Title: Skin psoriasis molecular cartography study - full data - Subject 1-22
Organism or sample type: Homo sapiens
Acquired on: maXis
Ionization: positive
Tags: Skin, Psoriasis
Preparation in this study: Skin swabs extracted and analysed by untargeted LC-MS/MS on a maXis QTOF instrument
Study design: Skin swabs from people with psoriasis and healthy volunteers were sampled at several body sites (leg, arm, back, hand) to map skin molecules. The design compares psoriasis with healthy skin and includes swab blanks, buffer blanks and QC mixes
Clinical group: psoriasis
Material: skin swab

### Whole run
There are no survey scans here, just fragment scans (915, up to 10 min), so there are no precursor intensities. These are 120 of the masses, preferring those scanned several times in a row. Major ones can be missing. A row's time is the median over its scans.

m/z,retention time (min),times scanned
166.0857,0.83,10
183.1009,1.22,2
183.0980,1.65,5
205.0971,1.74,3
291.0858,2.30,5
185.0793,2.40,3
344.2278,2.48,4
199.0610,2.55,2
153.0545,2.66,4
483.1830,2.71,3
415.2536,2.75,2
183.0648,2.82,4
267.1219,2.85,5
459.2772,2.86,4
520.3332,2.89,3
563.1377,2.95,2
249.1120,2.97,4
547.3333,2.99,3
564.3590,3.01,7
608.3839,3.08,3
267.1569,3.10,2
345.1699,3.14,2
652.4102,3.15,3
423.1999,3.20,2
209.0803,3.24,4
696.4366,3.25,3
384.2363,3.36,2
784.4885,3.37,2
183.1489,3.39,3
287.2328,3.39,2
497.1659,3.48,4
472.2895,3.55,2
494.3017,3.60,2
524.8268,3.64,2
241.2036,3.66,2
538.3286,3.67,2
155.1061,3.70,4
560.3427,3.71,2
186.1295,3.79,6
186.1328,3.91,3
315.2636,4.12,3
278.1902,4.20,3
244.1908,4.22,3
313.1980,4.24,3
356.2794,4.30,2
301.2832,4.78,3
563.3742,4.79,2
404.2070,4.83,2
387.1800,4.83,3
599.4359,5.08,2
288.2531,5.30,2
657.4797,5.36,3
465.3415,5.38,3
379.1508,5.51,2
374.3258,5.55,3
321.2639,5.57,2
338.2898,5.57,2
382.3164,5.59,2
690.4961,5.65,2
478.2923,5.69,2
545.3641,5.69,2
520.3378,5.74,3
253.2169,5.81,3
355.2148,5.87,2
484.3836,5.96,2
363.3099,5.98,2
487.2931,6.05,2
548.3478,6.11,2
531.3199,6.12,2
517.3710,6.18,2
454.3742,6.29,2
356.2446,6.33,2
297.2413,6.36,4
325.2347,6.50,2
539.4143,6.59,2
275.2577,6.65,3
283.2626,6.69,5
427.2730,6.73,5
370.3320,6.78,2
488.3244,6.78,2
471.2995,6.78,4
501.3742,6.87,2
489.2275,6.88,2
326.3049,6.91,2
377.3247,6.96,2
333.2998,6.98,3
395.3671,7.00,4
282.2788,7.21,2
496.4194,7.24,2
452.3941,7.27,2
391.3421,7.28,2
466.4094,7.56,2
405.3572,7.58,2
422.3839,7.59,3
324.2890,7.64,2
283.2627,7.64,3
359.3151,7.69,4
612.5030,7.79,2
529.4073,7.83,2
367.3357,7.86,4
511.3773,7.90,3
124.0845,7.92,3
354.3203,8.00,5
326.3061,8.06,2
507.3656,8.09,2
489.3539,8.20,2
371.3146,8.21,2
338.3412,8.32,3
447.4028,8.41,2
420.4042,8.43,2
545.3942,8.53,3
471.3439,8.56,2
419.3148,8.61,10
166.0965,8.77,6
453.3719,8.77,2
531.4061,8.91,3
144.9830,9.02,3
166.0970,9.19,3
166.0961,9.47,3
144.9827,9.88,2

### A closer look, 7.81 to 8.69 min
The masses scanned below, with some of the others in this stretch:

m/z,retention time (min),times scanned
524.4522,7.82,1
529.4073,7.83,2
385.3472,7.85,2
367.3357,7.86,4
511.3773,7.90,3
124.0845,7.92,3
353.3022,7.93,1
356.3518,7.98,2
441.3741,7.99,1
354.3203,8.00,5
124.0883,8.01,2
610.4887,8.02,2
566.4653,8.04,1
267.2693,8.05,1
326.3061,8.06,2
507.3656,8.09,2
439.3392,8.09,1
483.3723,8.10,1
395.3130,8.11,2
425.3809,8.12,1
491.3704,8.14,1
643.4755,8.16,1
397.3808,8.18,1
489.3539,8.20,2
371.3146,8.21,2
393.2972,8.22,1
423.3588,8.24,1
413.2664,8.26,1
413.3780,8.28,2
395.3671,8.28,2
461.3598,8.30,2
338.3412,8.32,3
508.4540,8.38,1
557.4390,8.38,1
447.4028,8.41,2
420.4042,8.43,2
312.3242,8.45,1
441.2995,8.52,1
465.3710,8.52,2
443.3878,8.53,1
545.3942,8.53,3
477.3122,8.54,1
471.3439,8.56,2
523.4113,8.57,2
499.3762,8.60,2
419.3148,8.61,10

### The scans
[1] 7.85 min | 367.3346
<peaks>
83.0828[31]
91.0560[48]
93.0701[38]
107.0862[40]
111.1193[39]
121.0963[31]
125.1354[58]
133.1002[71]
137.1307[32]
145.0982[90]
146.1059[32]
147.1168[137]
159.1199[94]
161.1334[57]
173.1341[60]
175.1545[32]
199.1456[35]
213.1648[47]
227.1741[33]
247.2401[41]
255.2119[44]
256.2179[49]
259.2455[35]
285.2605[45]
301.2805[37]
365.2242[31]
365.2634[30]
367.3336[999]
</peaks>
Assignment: Ion formula C27H43+; adduct and structure open.

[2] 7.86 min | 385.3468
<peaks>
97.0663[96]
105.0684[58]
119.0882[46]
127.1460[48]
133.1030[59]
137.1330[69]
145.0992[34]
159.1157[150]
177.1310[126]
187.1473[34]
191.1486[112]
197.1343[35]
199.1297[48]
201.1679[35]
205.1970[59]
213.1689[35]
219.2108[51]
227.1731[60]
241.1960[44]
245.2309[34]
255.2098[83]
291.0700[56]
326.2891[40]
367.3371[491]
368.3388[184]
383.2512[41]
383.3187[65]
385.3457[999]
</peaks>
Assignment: Ion formula C27H45O+; adduct and structure open.

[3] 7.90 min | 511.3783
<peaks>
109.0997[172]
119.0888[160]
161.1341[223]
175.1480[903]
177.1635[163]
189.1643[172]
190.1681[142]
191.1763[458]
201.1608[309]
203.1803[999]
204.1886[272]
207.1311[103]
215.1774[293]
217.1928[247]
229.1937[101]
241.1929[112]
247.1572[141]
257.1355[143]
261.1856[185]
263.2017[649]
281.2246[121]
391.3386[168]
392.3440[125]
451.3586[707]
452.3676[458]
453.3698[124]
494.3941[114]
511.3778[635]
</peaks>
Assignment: Ion formula C33H51O4+; adduct and structure open. Likely class: Prenol lipids.
Assigned peaks: 511.3778 precursor | 452.3676 C31H48O2+• | 451.3586 C31H47O2+ (loss of C2H4O2) | 392.3440 C29H44+• | 391.3386 C29H43+ | 281.2246 C21H29+ | 263.2017 C17H27O2+ | 261.1856 C17H25O2+ | 229.1937 C17H25+ | 204.1886 C15H24+• | 203.1803 C15H23+ | 189.1643 C14H21+ | 177.1635 C13H21+ | 175.1480 C13H19+

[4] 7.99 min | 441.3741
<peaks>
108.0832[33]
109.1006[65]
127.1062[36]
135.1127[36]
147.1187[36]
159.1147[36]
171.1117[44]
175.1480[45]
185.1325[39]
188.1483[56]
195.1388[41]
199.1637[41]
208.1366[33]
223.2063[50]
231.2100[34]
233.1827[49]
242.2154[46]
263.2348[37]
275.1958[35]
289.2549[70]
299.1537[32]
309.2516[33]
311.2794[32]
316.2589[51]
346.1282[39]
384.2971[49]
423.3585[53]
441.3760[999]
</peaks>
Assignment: C30H49O2+; most likely C30H48O2 as [M+H]+. No structure assigned.

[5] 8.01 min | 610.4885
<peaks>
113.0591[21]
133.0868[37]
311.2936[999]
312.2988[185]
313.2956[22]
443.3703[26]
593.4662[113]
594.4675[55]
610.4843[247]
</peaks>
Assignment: C32H68NO9+; most likely C32H64O9 as [M+NH4]+. No structure assigned.
Possible structures for C32H64O9 [M+NH4]+ (probability): CCCCCCCCCCCCCCCCCC(=O)OCCOCCOCCOCCOCCOCCOCCO, p=57% | other, p=43%
Assigned peaks: 610.4843 precursor | 593.4662 C32H65O9+ (loss of NH3) | 311.2936 C20H39O2+

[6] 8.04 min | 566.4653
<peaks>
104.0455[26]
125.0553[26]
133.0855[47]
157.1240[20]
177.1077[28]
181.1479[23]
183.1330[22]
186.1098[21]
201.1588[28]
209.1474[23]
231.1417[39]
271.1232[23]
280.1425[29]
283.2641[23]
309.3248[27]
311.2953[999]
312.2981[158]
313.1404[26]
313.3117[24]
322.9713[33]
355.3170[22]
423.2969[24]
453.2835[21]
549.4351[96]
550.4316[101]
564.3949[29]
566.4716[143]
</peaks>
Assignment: [M+NH4]+ of C30H60O8; a weak lead is CCCCCCCCCCCCCCCCCC(=O)OCCOCCOCCOCCOCCOCCO or something close to it.
Assigned peaks: 550.4316 C29H60NO8+ (loss of CH4) | 549.4351 C30H61O8+ (loss of NH3) | 311.2953 C20H39O2+

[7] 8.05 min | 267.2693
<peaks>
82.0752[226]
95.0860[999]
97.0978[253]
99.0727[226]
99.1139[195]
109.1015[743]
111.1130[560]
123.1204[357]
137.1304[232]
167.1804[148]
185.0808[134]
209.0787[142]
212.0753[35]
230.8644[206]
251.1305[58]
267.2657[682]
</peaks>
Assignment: Ion formula C18H35O+; adduct and structure open. A better scan would help confirm this.

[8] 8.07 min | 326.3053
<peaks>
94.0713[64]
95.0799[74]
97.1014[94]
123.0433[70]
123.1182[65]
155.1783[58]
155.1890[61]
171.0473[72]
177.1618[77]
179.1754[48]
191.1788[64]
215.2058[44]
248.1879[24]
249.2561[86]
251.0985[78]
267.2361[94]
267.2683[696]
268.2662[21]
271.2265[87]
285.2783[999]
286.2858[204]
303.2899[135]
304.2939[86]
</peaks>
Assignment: Ion formula C20H40NO2+; adduct and structure open.
Assigned peaks: 285.2783 C18H37O2+ (loss of C2H3N) | 267.2683 C18H35O+ (loss of C2H5NO) | 249.2561 C18H33+ (loss of C2H7NO2) | 155.1783 C11H23+ | 97.1014 C7H13+

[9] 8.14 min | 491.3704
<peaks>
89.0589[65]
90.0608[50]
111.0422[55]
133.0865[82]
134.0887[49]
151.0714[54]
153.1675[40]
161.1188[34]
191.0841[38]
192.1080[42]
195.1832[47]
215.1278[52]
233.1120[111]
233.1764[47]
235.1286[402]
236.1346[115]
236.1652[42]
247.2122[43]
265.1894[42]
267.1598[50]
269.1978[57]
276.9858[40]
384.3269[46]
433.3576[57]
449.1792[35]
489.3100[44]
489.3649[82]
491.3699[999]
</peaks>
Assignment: Low-mass fragments fit 133.0865 C6H13O3+, 89.0589 C4H9O2+. Possible markers: 133.0865 (polyethylene glycol unit), 89.0589 (polyethylene glycol unit).

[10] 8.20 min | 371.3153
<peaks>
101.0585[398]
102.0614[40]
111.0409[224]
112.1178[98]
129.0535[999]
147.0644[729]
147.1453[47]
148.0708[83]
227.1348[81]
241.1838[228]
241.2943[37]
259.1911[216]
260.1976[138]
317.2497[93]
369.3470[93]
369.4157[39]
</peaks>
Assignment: Tentatively Di(2-ethylhexyl) adipate, CCCCC(CC)COC(=O)CCCCC(=O)OCC(CC)CCCC (C22H42O4, [M+H]+). Likely class: Fatty Acyls.
Possible structures for C22H42O4 [M+H]+ (probability): Di(2-ethylhexyl) adipate, CCCCC(CC)COC(=O)CCCCC(=O)OCC(CC)CCCC, p=69% | bis(2,2,4-trimethylpentyl) hexanedioate, CC(C)CC(C)(C)COC(=O)CCCCC(=O)OCC(C)(C)CC(C)C, p=5% | Dioctyl adipate, CCCCCCCCOC(=O)CCCCC(=O)OCCCCCCCC, p=4% | other, p=22%
Assigned peaks: 259.1911 C14H27O4+ | 147.0644 C6H11O4+ | 129.0535 C6H9O3+ | 101.0585 C5H9O2+

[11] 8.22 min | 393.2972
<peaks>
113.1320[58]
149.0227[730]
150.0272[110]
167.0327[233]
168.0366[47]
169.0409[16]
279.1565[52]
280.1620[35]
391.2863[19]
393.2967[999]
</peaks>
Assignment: Appears at about the same time as scan 10, and together they fit one molecule, C22H42O4, as [M+H]+ there and [M+Na]+ here. That would make the ion C22H42NaO4+.

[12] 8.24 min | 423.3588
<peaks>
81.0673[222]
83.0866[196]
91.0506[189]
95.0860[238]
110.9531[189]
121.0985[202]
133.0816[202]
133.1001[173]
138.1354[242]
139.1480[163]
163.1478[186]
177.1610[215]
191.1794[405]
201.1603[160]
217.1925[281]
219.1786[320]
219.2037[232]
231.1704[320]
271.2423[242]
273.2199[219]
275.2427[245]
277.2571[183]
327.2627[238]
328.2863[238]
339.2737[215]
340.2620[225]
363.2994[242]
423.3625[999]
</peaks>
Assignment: Tentative composition C30H47O+. A better scan would help confirm this. Much of the strong signal is not assigned to this ion.

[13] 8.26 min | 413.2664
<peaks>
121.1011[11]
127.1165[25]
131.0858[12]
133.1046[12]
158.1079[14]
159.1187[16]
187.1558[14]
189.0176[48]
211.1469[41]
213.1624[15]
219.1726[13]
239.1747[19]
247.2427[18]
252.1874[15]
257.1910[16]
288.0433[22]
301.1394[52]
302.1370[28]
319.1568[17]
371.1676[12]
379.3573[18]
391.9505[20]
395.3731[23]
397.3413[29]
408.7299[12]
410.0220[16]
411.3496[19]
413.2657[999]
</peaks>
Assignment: Tentative composition C24H38NaO4+.

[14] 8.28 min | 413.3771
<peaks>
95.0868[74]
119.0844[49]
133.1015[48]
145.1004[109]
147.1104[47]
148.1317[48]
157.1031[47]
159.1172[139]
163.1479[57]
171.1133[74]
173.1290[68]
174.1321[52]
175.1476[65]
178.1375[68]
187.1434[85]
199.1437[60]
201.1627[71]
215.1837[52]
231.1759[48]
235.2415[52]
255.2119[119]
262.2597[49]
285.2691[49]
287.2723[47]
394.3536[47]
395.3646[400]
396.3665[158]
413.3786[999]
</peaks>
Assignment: Ion formula C29H49O+; adduct and structure open. Likely class: Steroids and steroid derivatives.
Possible structures (probability): Ikshusterol, CCC(CCC(C)C1CCC2C3C(O)C=C4CC(O)CCC4(C)C3CCC12C)C(C)C as [M+H-H2O]+, p=10% | C=C(C)C(CC)CCC(C)C1CCC2C3CC=C4CCCC(O)C4(C)C3CCC12C as [M+H]+, p=5% | other, p=85%
Assigned peaks: 413.3786 precursor | 395.3646 C29H47+ (loss of H2O) | 287.2723 C21H35+ | 255.2119 C19H27+ | 235.2415 C17H31+ | 231.1759 C16H23O+ | 201.1627 C15H21+ | 175.1476 C13H19+ | 163.1479 C12H19+ | 159.1172 C12H15+ | 145.1004 C11H13+ | 133.1015 C10H13+ | 119.0844 C9H11+

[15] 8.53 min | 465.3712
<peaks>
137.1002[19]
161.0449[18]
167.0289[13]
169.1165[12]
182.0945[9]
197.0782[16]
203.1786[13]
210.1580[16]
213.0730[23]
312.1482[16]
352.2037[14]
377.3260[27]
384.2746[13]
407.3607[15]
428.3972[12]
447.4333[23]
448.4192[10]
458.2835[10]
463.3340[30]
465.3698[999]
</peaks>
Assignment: Ion formula C30H50NaO2+; adduct and structure open. Another ion of the same compound would help confirm this.

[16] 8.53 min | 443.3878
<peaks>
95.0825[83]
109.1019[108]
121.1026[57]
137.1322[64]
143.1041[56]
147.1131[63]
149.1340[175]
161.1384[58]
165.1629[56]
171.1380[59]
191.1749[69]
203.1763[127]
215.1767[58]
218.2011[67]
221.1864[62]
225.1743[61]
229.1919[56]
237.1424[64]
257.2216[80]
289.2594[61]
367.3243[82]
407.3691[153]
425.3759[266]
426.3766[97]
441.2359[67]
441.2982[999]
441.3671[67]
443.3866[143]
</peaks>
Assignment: Ion formula C30H51O2+; adduct and structure open. Much of the strong signal is not assigned to this ion.

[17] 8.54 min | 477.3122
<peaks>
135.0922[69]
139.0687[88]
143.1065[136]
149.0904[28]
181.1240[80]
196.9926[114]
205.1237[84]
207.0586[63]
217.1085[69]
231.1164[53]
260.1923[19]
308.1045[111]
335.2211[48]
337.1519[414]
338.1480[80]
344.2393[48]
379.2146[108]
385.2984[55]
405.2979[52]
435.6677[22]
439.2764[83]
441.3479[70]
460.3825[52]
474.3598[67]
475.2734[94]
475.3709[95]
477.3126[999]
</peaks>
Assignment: Tentative composition C26H47NaO4P+. A better scan would help confirm this.

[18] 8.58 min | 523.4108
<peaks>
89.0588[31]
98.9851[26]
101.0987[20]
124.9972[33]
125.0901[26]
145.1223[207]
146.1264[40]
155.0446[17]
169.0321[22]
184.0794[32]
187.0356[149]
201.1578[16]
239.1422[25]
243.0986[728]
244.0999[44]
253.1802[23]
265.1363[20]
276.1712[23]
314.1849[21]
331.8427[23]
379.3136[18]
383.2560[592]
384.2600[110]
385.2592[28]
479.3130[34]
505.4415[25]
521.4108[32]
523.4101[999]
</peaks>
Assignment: Candidate ion formulas, none certain: C30H55N2O5+ 0.31.

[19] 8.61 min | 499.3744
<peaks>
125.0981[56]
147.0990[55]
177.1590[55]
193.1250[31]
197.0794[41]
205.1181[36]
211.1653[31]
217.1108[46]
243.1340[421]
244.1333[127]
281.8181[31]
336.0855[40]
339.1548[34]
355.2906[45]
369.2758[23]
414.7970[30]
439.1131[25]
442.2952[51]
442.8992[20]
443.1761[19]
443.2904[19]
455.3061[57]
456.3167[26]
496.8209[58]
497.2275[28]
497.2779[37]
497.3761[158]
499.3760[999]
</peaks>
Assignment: Tentative composition C30H52NaO4+. Another ion of the same compound would help confirm this.

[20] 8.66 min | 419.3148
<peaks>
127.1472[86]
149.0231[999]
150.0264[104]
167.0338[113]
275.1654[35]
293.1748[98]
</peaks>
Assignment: C26H43O4+; most likely C26H42O4 as [M+H]+. No structure assigned.
Assigned peaks: 293.1748 C17H25O4+ | 167.0338 C8H7O4+ | 149.0231 C8H5O3+ | 127.1472 C9H19+

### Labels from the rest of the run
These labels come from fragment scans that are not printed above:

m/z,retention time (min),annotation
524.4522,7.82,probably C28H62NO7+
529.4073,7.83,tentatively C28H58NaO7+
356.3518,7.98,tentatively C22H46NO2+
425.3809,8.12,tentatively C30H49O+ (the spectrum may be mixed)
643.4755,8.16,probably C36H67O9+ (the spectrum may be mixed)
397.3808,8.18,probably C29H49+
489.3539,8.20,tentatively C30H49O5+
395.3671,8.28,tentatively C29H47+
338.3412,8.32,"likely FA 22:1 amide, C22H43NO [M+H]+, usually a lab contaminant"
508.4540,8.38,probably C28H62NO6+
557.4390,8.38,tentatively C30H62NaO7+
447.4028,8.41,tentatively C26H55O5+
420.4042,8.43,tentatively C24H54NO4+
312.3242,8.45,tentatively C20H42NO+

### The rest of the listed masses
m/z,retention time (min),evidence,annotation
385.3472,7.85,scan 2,probably C27H45O+
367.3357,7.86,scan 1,probably C27H43+
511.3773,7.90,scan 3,C33H51O4+
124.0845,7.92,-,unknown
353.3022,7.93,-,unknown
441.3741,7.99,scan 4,probably C30H48O2 [M+H]+
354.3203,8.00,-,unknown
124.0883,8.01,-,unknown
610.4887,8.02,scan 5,probably C32H64O9 [M+NH4]+
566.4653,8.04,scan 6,"tentatively CCCCCCCCCCCCCCCCCC(=O)OCCOCCOCCOCCOCCOCCO or an isomer, C30H60O8 [M+NH4]+, usually a lab contaminant"
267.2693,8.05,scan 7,probably C18H35O+
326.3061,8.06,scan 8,C20H40NO2+
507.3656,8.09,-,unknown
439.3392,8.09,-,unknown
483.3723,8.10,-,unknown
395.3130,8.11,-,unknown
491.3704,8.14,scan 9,unknown
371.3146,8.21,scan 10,"tentatively Di(2-ethylhexyl) adipate, C22H42O4 [M+H]+, usually a lab contaminant"
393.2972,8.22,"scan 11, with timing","probably [M+Na]+ of the molecule that gives 371.3146 (tentatively Di(2-ethylhexyl) adipate), usually a lab contaminant"
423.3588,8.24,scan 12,tentatively C30H47O+ (the spectrum may be mixed)
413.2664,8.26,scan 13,tentatively C24H38NaO4+
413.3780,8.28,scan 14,C29H49O+
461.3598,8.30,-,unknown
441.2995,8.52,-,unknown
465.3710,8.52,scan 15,probably C30H50NaO2+
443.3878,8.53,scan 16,probably C30H51O2+ (the spectrum may be mixed)
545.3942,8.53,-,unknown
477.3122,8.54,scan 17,tentatively C26H47NaO4P+
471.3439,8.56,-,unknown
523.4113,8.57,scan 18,unknown
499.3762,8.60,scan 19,tentatively C30H52NaO4+
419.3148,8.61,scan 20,probably C26H42O4 [M+H]+

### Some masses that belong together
- At 8.21 min, 2 masses probably come from one molecule, tentatively Di(2-ethylhexyl) adipate (C22H42O4), usually a lab contaminant: 371.3146 [M+H]+ and 393.2972 [M+Na]+.